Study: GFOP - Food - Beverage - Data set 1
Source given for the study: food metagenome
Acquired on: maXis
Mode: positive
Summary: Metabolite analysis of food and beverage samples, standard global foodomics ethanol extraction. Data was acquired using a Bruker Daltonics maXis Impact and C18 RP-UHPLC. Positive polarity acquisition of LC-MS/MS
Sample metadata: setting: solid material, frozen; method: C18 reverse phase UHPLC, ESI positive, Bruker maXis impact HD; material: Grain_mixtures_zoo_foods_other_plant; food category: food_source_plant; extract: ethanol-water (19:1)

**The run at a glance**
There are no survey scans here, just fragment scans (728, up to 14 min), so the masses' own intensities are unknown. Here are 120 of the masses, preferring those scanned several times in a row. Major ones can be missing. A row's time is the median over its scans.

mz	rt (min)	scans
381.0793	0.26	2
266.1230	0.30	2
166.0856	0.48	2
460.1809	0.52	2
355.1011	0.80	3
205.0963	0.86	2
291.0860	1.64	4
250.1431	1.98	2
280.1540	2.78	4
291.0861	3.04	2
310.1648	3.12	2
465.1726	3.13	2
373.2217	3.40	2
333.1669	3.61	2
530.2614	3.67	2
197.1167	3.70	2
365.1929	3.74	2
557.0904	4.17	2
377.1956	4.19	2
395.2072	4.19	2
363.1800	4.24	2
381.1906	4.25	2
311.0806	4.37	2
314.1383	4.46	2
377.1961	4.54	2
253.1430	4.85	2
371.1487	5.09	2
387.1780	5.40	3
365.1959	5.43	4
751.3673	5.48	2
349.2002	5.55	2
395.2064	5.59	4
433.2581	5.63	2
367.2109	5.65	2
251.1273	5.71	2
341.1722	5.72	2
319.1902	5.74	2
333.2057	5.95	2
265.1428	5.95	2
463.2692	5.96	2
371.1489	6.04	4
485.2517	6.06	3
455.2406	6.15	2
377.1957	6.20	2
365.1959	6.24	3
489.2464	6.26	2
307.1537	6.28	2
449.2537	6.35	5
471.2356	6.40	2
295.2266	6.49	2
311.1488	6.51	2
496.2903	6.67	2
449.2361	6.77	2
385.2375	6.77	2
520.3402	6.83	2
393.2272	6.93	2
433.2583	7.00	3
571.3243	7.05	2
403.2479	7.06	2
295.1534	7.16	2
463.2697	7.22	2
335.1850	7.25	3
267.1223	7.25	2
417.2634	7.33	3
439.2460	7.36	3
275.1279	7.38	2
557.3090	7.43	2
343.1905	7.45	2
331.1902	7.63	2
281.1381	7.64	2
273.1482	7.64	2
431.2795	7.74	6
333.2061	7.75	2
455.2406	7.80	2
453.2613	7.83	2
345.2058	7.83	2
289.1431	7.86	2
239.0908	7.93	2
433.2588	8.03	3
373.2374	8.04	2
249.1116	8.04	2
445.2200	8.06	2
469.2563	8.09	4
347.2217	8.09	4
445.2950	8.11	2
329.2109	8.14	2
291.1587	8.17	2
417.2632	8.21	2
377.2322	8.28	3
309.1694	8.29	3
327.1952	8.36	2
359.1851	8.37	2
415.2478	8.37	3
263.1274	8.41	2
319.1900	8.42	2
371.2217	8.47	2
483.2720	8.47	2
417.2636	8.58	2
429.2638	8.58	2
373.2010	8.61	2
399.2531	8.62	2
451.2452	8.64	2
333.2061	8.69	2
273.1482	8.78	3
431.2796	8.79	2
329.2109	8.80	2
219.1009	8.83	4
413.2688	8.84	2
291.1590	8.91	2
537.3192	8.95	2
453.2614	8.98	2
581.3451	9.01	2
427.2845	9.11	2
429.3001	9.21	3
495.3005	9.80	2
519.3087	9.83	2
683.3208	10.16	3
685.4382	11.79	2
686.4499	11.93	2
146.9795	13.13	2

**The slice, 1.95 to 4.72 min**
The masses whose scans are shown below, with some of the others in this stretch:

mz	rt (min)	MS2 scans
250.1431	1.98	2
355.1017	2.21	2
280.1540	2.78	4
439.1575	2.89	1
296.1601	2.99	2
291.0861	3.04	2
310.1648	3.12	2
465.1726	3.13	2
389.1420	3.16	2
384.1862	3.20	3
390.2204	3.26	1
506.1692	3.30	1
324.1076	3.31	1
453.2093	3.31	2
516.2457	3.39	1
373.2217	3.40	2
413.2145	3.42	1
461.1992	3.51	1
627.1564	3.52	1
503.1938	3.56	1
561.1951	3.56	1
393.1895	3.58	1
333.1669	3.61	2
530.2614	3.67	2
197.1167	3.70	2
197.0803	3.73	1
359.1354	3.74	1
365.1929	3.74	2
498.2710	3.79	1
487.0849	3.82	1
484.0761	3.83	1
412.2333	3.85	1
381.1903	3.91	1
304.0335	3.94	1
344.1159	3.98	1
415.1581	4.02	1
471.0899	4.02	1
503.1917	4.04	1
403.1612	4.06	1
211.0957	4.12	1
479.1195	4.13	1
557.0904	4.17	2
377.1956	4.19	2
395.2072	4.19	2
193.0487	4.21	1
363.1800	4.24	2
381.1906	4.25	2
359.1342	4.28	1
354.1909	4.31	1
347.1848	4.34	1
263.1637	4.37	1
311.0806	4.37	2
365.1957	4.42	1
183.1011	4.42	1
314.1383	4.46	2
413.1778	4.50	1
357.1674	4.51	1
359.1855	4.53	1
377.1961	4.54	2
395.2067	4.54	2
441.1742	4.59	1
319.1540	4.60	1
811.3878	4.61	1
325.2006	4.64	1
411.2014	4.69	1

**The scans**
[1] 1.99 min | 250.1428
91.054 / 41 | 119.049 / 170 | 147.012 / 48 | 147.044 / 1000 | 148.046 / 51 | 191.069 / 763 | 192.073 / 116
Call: Tentatively 4-Coumaroylcholine, C[N+](C)(C)CCOC(=O)C=Cc1ccc(O)cc1 (C14H20NO3, [M]+). Estimated probability 0.61. Likely class: Cinnamic acids and derivatives.
Possible structures for C14H20NO3 [M]+ (probability): 4-Coumaroylcholine, C[N+](C)(C)CCOC(=O)C=Cc1ccc(O)cc1, p=61%; something else, p=39%
Peak assignments: 191.069: C11H11O3+ (loss of C3H9N); 147.044: C9H7O2+; 119.049: C8H7O+; 91.054: C7H7+

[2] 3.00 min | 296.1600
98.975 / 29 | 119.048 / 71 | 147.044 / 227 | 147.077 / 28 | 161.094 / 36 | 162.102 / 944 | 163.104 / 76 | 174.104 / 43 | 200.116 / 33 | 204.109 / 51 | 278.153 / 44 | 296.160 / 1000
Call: Ion C14H22N3O4+, likely [M+H]+ of C14H21N3O4; structure open. Estimated probability 0.78.
Possible structures for C14H21N3O4 [M+H]+ (probability): Cc1cc2nc(N)n(CC(O)C(O)C(O)CO)c2cc1C (in silico), p=19%; something else, p=81%
Peak assignments: 296.160: C14H22N3O4+ precursor; 162.102: C9H12N3+; 147.044: C9H7O2+; 119.048: C8H7O+

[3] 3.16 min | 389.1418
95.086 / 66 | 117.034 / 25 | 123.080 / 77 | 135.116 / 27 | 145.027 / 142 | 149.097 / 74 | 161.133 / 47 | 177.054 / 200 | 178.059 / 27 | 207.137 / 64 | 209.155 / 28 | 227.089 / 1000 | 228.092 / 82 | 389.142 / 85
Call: Ion C15H26NaO10+, likely [M+Na]+ of C15H26O10; structure open. Estimated probability 0.88.
Peak assignments: 389.142: C15H26NaO10+ precursor; 227.089: C9H16NaO5+; 207.137: C13H19O2+; 177.054: C10H9O3+; 161.133: C12H17+; 149.097: C10H13O+; 145.027: C9H5O2+; 123.080: C8H11O+; 95.086: C7H11+

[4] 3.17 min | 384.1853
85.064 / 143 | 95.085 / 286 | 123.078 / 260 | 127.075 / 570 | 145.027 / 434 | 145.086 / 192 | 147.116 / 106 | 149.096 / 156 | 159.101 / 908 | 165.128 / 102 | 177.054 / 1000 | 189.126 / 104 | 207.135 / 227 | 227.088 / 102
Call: Appears at about the same time as scan 3, and together they fit one molecule, C15H26O10, as [M+Na]+ there and [M+NH4]+ here. The ion is then C15H30NO10+.
Peak assignments: 189.126: C13H17O+; 177.054: C10H9O3+; 165.128: C11H17O+; 159.101: C8H15O3+; 149.096: C10H13O+; 147.116: C11H15+; 145.086: C7H13O3+; 145.027: C9H5O2+; 127.075: C7H11O2+; 95.085: C7H11+; 85.064: C5H9O+

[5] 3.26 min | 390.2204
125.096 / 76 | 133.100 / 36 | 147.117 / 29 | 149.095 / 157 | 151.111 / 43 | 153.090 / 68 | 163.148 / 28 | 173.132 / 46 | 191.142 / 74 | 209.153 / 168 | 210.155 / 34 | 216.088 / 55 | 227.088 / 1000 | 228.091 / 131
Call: Tentative composition C19H33O8+. What was isolated is the M+1 isotope of that ion. Estimated probability 0.65.

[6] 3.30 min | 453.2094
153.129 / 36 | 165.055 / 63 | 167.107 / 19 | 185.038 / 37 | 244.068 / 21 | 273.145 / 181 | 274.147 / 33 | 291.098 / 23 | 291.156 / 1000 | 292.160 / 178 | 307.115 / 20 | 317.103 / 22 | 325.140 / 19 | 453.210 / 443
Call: Ion C21H34NaO9+, likely [M+Na]+ of C21H34O9; structure open. Estimated probability 0.79.
Peak assignments: 453.210: C21H34NaO9+ precursor; 291.156: C15H24NaO4+; 273.145: C15H22NaO3+

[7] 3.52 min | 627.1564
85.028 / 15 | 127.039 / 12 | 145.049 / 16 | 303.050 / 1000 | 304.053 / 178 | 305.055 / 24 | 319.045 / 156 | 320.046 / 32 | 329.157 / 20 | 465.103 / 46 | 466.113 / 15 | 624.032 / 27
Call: Composition C27H31O17+; not identified further. Estimated probability 0.99. Likely class: Flavonoids.
Possible structures (probability): Delphinidin 3,5-diglucoside, OCC1OC(Oc2cc3c(OC4OC(CO)C(O)C(O)C4O)cc(O)cc3[o+]c2-c2cc(O)c(O)c(O)c2)C(O)C(O)C1O as [M]+, p=17%; q-Gal-glu, O=c1c(OC2OC(CO)C(O)C(O)C2O)c(-c2ccc(O)c(O)c2)oc2cc(OC3OC(CO)C(O)C(O)C3O)cc(O)c12 as [M+H]+, p=8%; something else, p=75%
Peak assignments: 465.103: C21H21O12+; 319.045: C15H11O8+; 303.050: C15H11O7+

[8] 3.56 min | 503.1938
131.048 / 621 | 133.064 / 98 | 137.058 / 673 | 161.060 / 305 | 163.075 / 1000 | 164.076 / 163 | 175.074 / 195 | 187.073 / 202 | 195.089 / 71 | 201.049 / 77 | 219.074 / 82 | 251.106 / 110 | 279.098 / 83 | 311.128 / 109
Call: Composition C26H31O10+; not identified further. Estimated probability 0.99.
Peak assignments: 311.128: C19H19O4+; 279.098: C18H15O3+; 251.106: C17H15O2+; 175.074: C11H11O2+; 163.075: C10H11O2+; 161.060: C10H9O2+; 137.058: C8H9O2+; 133.064: C9H9O+; 131.048: C9H7O+

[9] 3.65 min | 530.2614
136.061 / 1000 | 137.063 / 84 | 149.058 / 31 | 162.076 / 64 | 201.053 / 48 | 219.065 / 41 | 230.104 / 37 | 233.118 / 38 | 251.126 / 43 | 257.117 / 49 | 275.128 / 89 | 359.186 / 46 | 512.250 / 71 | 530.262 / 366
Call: Tentative composition C26H36N5O7+. Estimated probability 0.51.
Peak assignments: 530.262: C26H36N5O7+ precursor; 512.250: C26H34N5O6+ (loss of H2O); 359.186: C21H27O5+; 257.117: C16H17O3+; 201.053: C12H9O3+

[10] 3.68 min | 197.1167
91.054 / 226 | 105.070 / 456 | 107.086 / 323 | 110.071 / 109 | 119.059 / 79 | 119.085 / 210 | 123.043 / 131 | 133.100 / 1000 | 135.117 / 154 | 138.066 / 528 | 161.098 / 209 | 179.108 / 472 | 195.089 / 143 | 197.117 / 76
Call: Likely Loliolide, CC1(C)CC(O)CC2(C)OC(=O)C=C12 (C11H16O3, [M+H]+). Estimated probability 0.85.
Possible structures for C11H16O3 [M+H]+ (probability): Loliolide, CC1(C)CC(O)CC2(C)OC(=O)C=C12, p=85%; something else, p=15%
Peak assignments: 197.117: C11H17O3+ precursor; 135.117: C10H15+ (loss of CH2O3); 133.100: C10H13+ (loss of CH2O2 + H2O); 123.043: C7H7O2+ (loss of C4H10O); 119.085: C9H11+ (loss of C2H6O3); 107.086: C8H11+ (loss of C3H6O3); 105.070: C8H9+ (loss of C3H8O3); 91.054: C7H7+

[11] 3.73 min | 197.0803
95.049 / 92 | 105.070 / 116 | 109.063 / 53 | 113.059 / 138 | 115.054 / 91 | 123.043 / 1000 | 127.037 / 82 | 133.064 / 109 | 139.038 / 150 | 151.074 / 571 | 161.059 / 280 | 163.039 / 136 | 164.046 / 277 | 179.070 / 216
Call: Composition C10H13O4+; not identified further. Estimated probability 1.00.
Peak assignments: 179.070: C10H11O3+ (loss of H2O); 163.039: C9H7O3+; 161.059: C10H9O2+ (loss of 2 H2O); 151.074: C9H11O2+ (loss of CH2O2); 139.038: C7H7O3+ (loss of C3H6O); 133.064: C9H9O+ (loss of CH2O2 + H2O); 127.037: C6H7O3+ (loss of C4H6O); 123.043: C7H7O2+ (loss of C3H6O2); 115.054: C9H7+; 113.059: C6H9O2+ (loss of C4H4O2); 109.063: C7H9O+ (loss of C3H4O3); 105.070: C8H9+ (loss of C2H4O4); 95.049: C6H7O+

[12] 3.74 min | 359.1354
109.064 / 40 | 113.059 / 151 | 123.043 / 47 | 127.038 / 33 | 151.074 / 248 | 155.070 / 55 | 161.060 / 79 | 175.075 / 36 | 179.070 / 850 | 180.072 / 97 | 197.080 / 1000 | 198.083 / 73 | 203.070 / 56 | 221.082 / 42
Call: Tentative composition C16H23O9+. This scan alone may not settle the call. Estimated probability 0.68.
Peak assignments: 197.080: C10H13O4+; 179.070: C10H11O3+; 161.060: C10H9O2+; 155.070: C8H11O3+; 151.074: C9H11O2+; 123.043: C7H7O2+; 113.059: C6H9O2+; 109.064: C7H9O+

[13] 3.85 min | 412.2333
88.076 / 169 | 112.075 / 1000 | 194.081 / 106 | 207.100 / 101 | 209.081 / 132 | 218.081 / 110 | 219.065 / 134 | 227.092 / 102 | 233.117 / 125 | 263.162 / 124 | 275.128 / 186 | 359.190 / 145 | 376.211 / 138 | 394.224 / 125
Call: Ranked ion formulas (unconfirmed): C21H34NO7+, score 0.82. Top candidate: [M+H]+ of C21H33NO7. If C21H34NO7+: fragments: 394.224 C21H32NO6+, 376.211 C21H30NO5+, 263.162 C16H23O3+, 233.117 C14H17O3+, 227.092 C11H15O5+, 219.065 C12H11O4+, 218.081 C12H12NO3+, 209.081 C11H13O4+, 207.100 C12H15O3+, 194.081 C10H12NO3+, 112.075 C6H10NO+, 88.076 C4H10NO+. Precursor loses H2O to 394.224, 2 H2O to 376.211.

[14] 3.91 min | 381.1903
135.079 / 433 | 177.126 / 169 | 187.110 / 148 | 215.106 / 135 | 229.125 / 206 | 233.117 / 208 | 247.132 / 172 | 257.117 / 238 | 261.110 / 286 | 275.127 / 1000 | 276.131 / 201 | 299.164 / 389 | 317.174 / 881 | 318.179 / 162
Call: Ion C20H29O7+, likely [M+H]+ of C20H28O7; structure open. Estimated probability 0.87. Likely class: Prenol lipids.
Peak assignments: 317.174: C19H25O4+ (loss of CH2O2 + H2O); 299.164: C19H23O3+; 275.127: C16H19O4+; 261.110: C15H17O4+; 247.132: C15H19O3+; 233.117: C14H17O3+; 215.106: C14H15O2+; 187.110: C13H15O+; 177.126: C12H17O+; 135.079: C9H11O+

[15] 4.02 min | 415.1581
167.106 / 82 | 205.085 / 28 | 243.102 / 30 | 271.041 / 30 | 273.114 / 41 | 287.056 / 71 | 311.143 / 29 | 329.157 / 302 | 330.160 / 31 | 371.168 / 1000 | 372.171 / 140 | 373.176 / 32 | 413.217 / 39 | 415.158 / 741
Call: Ion C17H28NaO10+, likely [M+Na]+ of C17H28O10; structure open. Estimated probability 0.93.
Peak assignments: 415.158: C17H28NaO10+ precursor; 371.168: C16H28NaO8+ (loss of CO2); 273.114: C9H21O9+; 167.106: C10H15O2+

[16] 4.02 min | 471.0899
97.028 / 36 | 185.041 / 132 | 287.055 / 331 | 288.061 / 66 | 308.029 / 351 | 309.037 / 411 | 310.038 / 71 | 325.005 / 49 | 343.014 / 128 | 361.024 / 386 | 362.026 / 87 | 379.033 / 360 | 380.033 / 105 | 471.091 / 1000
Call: Likely Kaempferol-3-O-glucoside, O=c1c(OC2OC(CO)C(O)C(O)C2O)c(-c2ccc(O)cc2)oc2cc(O)cc(O)c12 or a close isomer (C21H20O11, [M+Na]+). Estimated probability 0.78. Likely class: Flavonoids.
Possible structures for C21H20O11 [M+Na]+ (probability): Kaempferol-3-O-glucoside, O=c1c(OC2OC(CO)C(O)C(O)C2O)c(-c2ccc(O)cc2)oc2cc(O)cc(O)c12, p=40%; O=c1cc2oc(-c3ccc(O)c(O)c3)c(OC3OC(CO)C(O)C(O)C3O)cc-2c(O)c1, p=9%; O=c1c(OCC2OC(O)C(O)C(O)C2O)c(-c2ccc(O)cc2)oc2cc(O)cc(O)c12, p=5%; something else, p=46%
Peak assignments: 471.091: C21H20NaO11+ precursor; 309.037: C15H10NaO6+; 287.055: C15H11O6+; 185.041: C6H10NaO5+; 97.028: C5H5O2+

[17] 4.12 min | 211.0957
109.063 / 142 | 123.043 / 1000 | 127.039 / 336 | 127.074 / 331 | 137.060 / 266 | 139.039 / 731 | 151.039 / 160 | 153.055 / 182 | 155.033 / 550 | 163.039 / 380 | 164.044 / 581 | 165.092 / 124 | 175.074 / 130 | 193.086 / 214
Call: Ion C11H15O4+, likely [M+H]+ of C11H14O4; structure open. Estimated probability 0.99. Likely class: Organooxygen compounds.
Possible structures for C11H14O4 [M+H]+ (probability): 2-methylbutanoyl phloroglucinol, CCC(C)C(=O)c1c(O)cc(O)cc1O, p=21%; 4-hydroxy-3-(2-methylpentanoyl)pyran-2-one, CCCC(C)C(=O)c1c(O)ccoc1=O, p=20%; phlorisovalerophenone, CC(C)CC(=O)c1c(O)cc(O)cc1O, p=5%; 1-(2,4,6-trihydroxyphenyl)pentan-1-one, CCCCC(=O)c1c(O)cc(O)cc1O, p=4%; something else, p=50%
Peak assignments: 193.086: C11H13O3+ (loss of H2O); 175.074: C11H11O2+ (loss of 2 H2O); 163.039: C9H7O3+; 155.033: C7H7O4+ (loss of C4H8); 153.055: C8H9O3+ (loss of C3H6O); 151.039: C8H7O3+ (loss of C3H8O); 139.039: C7H7O3+ (loss of C4H8O); 137.060: C8H9O2+ (loss of C3H6O2); 127.074: C7H11O2+ (loss of C4H4O2); 127.039: C6H7O3+ (loss of C5H8O); 123.043: C7H7O2+ (loss of C4H8O2); 109.063: C7H9O+

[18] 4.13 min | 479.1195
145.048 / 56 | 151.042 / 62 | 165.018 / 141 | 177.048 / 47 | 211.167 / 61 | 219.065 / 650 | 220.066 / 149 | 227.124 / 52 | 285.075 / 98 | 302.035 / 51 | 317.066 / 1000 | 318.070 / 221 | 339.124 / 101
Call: Composition C22H23O12+; not identified further. Estimated probability 1.00. Likely class: Flavonoids.
Peak assignments: 339.124: C20H19O5+; 317.066: C16H13O7+; 285.075: C16H13O5+; 219.065: C12H11O4+; 165.018: C8H5O4+; 145.048: C6H9O4+

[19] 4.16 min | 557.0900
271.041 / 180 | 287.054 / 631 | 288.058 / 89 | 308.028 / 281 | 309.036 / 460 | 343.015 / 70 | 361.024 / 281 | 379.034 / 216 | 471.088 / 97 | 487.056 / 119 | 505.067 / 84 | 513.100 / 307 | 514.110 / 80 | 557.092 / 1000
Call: Tentatively UNII-Y21Y84KXUM, O=C(O)CC(=O)OCC1OC(Oc2c(-c3ccc(O)cc3)oc3cc(O)cc(O)c3c2=O)C(O)C(O)C1O or a related isomer (C24H22O14, [M+Na]+). Estimated probability 0.50. Likely class: Flavonoids.
Possible structures for C24H22O14 [M+Na]+ (probability): UNII-Y21Y84KXUM, O=C(O)CC(=O)OCC1OC(Oc2c(-c3ccc(O)cc3)oc3cc(O)cc(O)c3c2=O)C(O)C(O)C1O, p=15%; Luteolin 7-O-(6''-malonylglucoside), O=C(O)CC(=O)OCC1OC(Oc2cc(O)c3c(=O)cc(-c4ccc(O)c(O)c4)oc3c2)C(O)C(O)C1O, p=5%; O=C(O)CC(=O)OC1C(CO)OC(Oc2c(-c3ccc(O)cc3)oc3cc(O)cc(O)c3c2=O)C(O)C1O, p=4%; O=C(O)CC(=O)OCC1OC(Oc2cc3c(O)cc(=O)cc-3oc2-c2ccc(O)c(O)c2)C(O)C(O)C1O, p=3%; something else, p=73%
Peak assignments: 557.092: C24H22NaO14+ precursor; 513.100: C23H22NaO12+ (loss of CO2); 471.088: C21H20NaO11+ (loss of C3H2O3); 343.015: C9H11O14+; 287.054: C15H11O6+; 271.041: C9H12NaO8+

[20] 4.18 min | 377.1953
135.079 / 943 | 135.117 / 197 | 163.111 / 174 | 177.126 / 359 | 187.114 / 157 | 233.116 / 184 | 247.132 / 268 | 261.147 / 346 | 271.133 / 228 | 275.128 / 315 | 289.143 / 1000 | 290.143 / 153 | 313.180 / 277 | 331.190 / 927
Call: Ion C21H29O6+, likely [M+H]+ of C21H28O6; structure open. Estimated probability 0.99.
Peak assignments: 331.190: C20H27O4+ (loss of CH2O2); 313.180: C20H25O3+ (loss of CH2O2 + H2O); 289.143: C17H21O4+ (loss of C4H8O2); 275.128: C16H19O4+; 271.133: C17H19O3+; 261.147: C16H21O3+; 247.132: C15H19O3+; 233.116: C14H17O3+; 177.126: C12H17O+; 163.111: C11H15O+; 135.117: C10H15+; 135.079: C9H11O+

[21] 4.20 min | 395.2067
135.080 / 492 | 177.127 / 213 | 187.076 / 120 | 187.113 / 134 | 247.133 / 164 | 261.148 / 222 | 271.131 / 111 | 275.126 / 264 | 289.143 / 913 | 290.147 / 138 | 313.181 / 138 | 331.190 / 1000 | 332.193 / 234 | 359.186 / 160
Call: Ion C21H31O7+, likely [M+H]+ of C21H30O7; structure open. Estimated probability 0.96. Likely class: Prenol lipids.
Peak assignments: 359.186: C21H27O5+ (loss of 2 H2O); 331.190: C20H27O4+ (loss of CH2O2 + H2O); 313.181: C20H25O3+; 289.143: C17H21O4+; 275.126: C16H19O4+; 261.148: C16H21O3+; 247.133: C15H19O3+; 187.076: C12H11O2+; 177.127: C12H17O+; 135.080: C9H11O+

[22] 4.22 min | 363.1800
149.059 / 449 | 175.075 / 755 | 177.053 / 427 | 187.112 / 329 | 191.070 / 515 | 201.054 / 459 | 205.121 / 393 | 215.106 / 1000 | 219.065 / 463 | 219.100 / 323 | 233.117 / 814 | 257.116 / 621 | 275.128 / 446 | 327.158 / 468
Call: Ion C20H27O6+, likely [M+H]+ of C20H26O6; structure open. Estimated probability 0.95.
Peak assignments: 327.158: C20H23O4+ (loss of 2 H2O); 275.128: C16H19O4+ (loss of C4H8O2); 257.116: C16H17O3+; 233.117: C14H17O3+; 219.100: C13H15O3+; 219.065: C12H11O4+; 215.106: C14H15O2+; 205.121: C13H17O2+; 201.054: C12H9O3+; 191.070: C11H11O3+; 187.112: C13H15O+; 177.053: C10H9O3+; 175.075: C11H11O2+; 149.059: C9H9O2+

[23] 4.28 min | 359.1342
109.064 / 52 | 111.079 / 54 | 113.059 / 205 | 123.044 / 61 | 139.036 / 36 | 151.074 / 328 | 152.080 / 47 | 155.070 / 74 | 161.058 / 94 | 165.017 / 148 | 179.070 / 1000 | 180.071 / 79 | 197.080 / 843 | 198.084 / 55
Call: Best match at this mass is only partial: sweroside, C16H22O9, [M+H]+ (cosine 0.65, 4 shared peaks). Ranked ion formulas (unconfirmed): C17H19N4O5+, score 0.32. Precursor loses C6H10O5 to 197.080, C6H12O6 to 179.070.

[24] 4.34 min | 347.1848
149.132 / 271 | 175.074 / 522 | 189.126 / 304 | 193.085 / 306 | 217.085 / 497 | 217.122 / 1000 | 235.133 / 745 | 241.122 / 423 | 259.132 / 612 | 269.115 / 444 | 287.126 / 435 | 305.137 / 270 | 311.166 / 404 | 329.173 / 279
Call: Composition C20H27O5+; not identified further. Estimated probability 1.00.
Peak assignments: 329.173: C20H25O4+ (loss of H2O); 305.137: C17H21O5+ (loss of C3H6); 287.126: C17H19O4+ (loss of C3H8O); 269.115: C17H17O3+; 259.132: C16H19O3+ (loss of C4H8O2); 241.122: C16H17O2+; 235.133: C14H19O3+; 217.122: C14H17O2+; 217.085: C13H13O3+; 193.085: C11H13O3+; 189.126: C13H17O+; 175.074: C11H11O2+; 149.132: C11H17+

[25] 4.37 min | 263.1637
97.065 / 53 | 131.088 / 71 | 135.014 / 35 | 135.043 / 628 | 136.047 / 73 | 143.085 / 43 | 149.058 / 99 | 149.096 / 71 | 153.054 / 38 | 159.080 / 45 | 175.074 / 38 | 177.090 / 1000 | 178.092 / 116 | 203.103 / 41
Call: Composition C16H23O3+; not identified further. Estimated probability 0.99.
Peak assignments: 177.090: C11H13O2+ (loss of C5H10O); 159.080: C11H11O+; 149.096: C10H13O+; 149.058: C9H9O2+; 143.085: C11H11+; 135.043: C8H7O2+; 97.065: C6H9O+

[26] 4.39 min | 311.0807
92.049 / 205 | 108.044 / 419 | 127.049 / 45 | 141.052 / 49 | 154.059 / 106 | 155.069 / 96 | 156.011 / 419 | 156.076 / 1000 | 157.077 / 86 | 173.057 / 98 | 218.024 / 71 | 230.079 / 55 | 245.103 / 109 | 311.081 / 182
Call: Likely Sulfadimethoxine, COc1cc(NS(=O)(=O)c2ccc(N)cc2)nc(OC)n1 (C12H14N4O4S, [M+H]+). Estimated probability 0.79. Likely class: Benzene and substituted derivatives.
Possible structures for C12H14N4O4S [M+H]+ (probability): Sulfadimethoxine, COc1cc(NS(=O)(=O)c2ccc(N)cc2)nc(OC)n1, p=79%; sulphamoprine, COc1cc(OC)nc(NS(=O)(=O)c2ccc(N)cc2)n1, p=9%; Sulfadoxine, COc1ncnc(NS(=O)(=O)c2ccc(N)cc2)c1OC, p=5%; something else, p=7%
Peak assignments: 311.081: C12H15N4O4S+ precursor; 245.103: C12H13N4O2+ (loss of H2O2S); 156.076: C6H10N3O2+; 156.011: C6H6NO2S+; 155.069: C8H11O3+; 154.059: C6H8N3O2+; 127.049: C5H7N2O2+; 108.044: C6H6NO+; 92.049: C6H6N+

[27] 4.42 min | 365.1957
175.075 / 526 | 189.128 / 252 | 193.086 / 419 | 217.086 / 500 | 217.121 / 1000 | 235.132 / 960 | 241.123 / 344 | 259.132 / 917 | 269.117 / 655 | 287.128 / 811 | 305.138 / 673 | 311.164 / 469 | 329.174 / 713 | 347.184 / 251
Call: Ion C20H29O6+, likely [M+H]+ of C20H28O6; structure open. Estimated probability 0.94.
Possible structures for C20H28O6 [M+H]+ (probability): CC(C)C(=O)C1=C(O)C2(O)C(=O)CC3C(C)(C)C(C(C)(C)O)CC32C1=O, p=19%; something else, p=81%
Peak assignments: 347.184: C20H27O5+ (loss of H2O); 329.174: C20H25O4+ (loss of 2 H2O); 311.164: C20H23O3+ (loss of 3 H2O); 305.138: C17H21O5+ (loss of C3H8O); 287.128: C17H19O4+; 269.117: C17H17O3+; 259.132: C16H19O3+; 235.132: C14H19O3+; 217.121: C14H17O2+; 217.086: C13H13O3+; 193.086: C11H13O3+; 189.128: C13H17O+; 175.075: C11H11O2+

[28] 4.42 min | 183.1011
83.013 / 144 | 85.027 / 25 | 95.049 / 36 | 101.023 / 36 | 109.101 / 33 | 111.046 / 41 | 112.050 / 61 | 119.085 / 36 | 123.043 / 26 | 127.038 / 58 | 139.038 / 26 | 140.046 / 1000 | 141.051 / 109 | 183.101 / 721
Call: Ion C10H15O3+, likely [M+H]+ of C10H14O3; structure open. Estimated probability 0.97. Likely class: Pyrans.
Possible structures for C10H14O3 [M+H]+ (probability): Germicidin I, Cc1c(O)cc(CC(C)C)oc1=O, p=12%; Germicidin J, CCCCc1cc(O)c(C)c(=O)o1, p=5%; something else, p=83%
Peak assignments: 183.101: C10H15O3+ precursor; 127.038: C6H7O3+ (loss of C4H8); 83.013: C4H3O2+

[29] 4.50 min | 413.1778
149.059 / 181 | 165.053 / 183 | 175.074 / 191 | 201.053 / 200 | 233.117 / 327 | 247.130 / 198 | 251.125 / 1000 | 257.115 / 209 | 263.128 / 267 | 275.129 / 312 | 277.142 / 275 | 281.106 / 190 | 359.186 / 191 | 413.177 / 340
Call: Precursor loses C6H10O5 to 251.125.

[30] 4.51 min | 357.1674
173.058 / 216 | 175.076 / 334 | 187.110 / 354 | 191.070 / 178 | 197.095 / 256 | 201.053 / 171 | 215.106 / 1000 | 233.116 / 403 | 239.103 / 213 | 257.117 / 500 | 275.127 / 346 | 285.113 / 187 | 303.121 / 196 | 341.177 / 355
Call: Ranked ion formulas (unconfirmed): C21H25O5+, score 0.29; C19H26NaO5+, score 0.09.

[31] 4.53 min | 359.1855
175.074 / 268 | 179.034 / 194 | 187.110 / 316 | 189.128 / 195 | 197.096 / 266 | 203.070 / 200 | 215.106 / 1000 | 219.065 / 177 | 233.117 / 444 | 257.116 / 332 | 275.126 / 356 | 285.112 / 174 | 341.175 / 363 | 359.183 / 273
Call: Composition C21H27O5+; not identified further. Estimated probability 1.00.
Peak assignments: 359.183: C21H27O5+ precursor; 341.175: C21H25O4+ (loss of H2O); 285.112: C17H17O4+ (loss of C4H10O); 275.126: C16H19O4+ (loss of C5H8O); 257.116: C16H17O3+; 233.117: C14H17O3+; 219.065: C12H11O4+; 215.106: C14H15O2+; 203.070: C12H11O3+; 197.096: C14H13O+; 189.128: C13H17O+; 187.110: C13H15O+; 179.034: C9H7O4+; 175.074: C11H11O2+

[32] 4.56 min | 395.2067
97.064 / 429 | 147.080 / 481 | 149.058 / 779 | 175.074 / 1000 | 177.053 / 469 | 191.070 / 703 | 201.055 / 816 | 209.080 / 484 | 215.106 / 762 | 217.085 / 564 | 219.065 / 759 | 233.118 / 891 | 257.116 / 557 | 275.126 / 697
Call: Ion C21H31O7+, likely [M+H]+ of C21H30O7; structure open. Estimated probability 0.95.
Peak assignments: 275.126: C16H19O4+; 219.065: C12H11O4+; 217.085: C13H13O3+; 215.106: C14H15O2+; 209.080: C11H13O4+; 201.055: C12H9O3+; 191.070: C11H11O3+; 177.053: C10H9O3+; 175.074: C11H11O2+; 149.058: C9H9O2+; 147.080: C10H11O+; 97.064: C6H9O+

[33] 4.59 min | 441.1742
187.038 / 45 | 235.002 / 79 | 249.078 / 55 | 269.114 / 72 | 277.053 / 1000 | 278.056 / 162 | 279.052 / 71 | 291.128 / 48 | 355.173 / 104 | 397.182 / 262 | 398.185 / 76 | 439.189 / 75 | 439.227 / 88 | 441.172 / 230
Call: Precursor loses CO2 to 397.182, C3H2O3 to 355.173.

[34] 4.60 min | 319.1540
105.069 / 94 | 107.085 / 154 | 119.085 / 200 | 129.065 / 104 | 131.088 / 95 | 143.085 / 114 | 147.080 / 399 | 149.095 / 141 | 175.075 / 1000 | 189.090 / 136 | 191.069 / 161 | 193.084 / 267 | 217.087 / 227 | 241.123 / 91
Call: Ion C18H23O5+, likely [M+H]+ of C18H22O5; structure open. Estimated probability 0.83.
Peak assignments: 217.087: C13H13O3+; 193.084: C11H13O3+; 191.069: C11H11O3+; 189.090: C12H13O2+; 175.075: C11H11O2+; 149.095: C10H13O+; 147.080: C10H11O+; 143.085: C11H11+; 119.085: C9H11+; 107.085: C8H11+; 105.069: C8H9+

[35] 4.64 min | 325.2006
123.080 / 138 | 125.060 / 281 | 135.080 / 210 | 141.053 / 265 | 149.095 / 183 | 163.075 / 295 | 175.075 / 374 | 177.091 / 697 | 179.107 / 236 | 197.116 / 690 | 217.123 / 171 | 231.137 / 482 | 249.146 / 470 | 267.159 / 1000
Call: Composition C18H29O5+; not identified further. Estimated probability 0.94.
Peak assignments: 267.159: C15H23O4+ (loss of C3H6O); 249.146: C15H21O3+ (loss of C3H8O2); 231.137: C15H19O2+; 197.116: C11H17O3+; 179.107: C11H15O2+; 177.091: C11H13O2+; 175.075: C11H11O2+; 163.075: C10H11O2+; 149.095: C10H13O+; 141.053: C7H9O3+; 135.080: C9H11O+; 125.060: C7H9O2+; 123.080: C8H11O+

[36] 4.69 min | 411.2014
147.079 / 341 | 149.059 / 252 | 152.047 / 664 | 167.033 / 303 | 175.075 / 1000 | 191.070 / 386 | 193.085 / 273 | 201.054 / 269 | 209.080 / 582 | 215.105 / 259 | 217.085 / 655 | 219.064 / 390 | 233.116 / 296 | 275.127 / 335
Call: Ion C21H31O8+, likely [M+H]+ of C21H30O8; structure open. Estimated probability 0.75.
Peak assignments: 275.127: C16H19O4+; 233.116: C14H17O3+; 219.064: C12H11O4+; 217.085: C13H13O3+; 215.105: C14H15O2+; 209.080: C11H13O4+; 201.054: C12H9O3+; 193.085: C11H13O3+; 191.070: C11H11O3+; 175.075: C11H11O2+; 167.033: C8H7O4+; 149.059: C9H9O2+; 147.079: C10H11O+

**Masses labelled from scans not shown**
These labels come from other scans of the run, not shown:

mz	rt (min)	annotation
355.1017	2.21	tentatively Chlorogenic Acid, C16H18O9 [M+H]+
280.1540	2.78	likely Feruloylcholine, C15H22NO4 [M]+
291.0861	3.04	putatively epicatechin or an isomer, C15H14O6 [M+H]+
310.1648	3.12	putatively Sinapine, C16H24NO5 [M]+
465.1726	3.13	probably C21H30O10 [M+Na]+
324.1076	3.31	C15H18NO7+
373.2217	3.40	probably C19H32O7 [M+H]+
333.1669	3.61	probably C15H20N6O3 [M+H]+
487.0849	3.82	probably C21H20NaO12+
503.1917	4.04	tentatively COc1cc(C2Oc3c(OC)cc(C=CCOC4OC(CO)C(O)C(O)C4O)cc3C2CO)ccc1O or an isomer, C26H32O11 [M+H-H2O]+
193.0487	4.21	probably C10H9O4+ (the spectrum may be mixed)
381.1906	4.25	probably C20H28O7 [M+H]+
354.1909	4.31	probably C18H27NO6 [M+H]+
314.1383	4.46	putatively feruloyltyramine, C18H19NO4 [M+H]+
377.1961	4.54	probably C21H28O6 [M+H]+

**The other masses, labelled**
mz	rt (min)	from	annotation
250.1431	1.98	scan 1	tentatively 4-Coumaroylcholine, C14H20NO3 [M]+
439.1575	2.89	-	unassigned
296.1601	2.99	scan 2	probably C14H21N3O4 [M+H]+
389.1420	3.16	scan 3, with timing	probably [M+Na]+ of the molecule that gives 384.1862 (C15H26O10)
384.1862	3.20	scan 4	probably C15H26O10 [M+NH4]+
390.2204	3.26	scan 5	perhaps an isotope peak of C19H33O8+
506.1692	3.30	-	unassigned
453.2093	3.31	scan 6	probably C21H34O9 [M+Na]+
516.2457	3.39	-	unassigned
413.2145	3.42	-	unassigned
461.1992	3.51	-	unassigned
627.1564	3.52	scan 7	C27H31O17+
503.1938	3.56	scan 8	C26H31O10+
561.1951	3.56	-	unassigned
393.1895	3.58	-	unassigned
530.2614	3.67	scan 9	tentatively C26H36N5O7+
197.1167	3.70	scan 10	likely Loliolide, C11H16O3 [M+H]+
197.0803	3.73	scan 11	C10H13O4+
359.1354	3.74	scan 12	tentatively C16H23O9+
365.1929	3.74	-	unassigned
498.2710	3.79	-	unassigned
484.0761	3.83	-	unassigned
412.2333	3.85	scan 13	unassigned
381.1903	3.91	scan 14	probably C20H28O7 [M+H]+
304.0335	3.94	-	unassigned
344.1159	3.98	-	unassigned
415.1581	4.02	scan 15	probably C17H28O10 [M+Na]+
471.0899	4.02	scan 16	likely Kaempferol-3-O-glucoside or an isomer, C21H20O11 [M+Na]+
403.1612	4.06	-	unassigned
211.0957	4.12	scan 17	probably C11H14O4 [M+H]+
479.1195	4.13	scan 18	C22H23O12+
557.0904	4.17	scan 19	tentatively UNII-Y21Y84KXUM or an isomer, C24H22O14 [M+Na]+
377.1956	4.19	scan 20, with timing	probably [M+H-H2O]+ of the molecule that gives 395.2072 (C21H30O7)
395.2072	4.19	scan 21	probably C21H30O7 [M+H]+
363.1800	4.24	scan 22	probably C20H26O6 [M+H]+
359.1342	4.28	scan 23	unassigned
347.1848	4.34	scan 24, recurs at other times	C20H27O5+ (perhaps background, or a peak's tail)
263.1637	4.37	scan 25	C16H23O3+
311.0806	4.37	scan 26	likely Sulfadimethoxine, C12H14N4O4S [M+H]+, often an added standard
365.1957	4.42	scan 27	probably C20H28O6 [M+H]+
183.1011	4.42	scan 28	probably C10H14O3 [M+H]+
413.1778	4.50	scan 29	unassigned
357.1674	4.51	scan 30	unassigned
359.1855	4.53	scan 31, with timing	probably [M+H-2H2O]+ of the molecule that gives 395.2067 (C21H30O7)
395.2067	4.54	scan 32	probably C21H30O7 [M+H]+
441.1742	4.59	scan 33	unassigned
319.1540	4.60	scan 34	probably C18H22O5 [M+H]+
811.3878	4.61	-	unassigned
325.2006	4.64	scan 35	C18H29O5+
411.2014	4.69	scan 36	probably C21H30O8 [M+H]+

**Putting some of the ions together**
- At 3.20 min, 2 masses probably come from one molecule, C15H26O10: 384.1862 [M+NH4]+ and 389.1420 [M+Na]+.
- At 4.19 min, 2 masses probably come from one molecule, C21H30O7: 395.2072 [M+H]+ and 377.1956 [M+H-H2O]+.
- At 4.54 min, 2 masses probably come from one molecule, C21H30O7: 395.2067 [M+H]+ and 359.1855 [M+H-2H2O]+.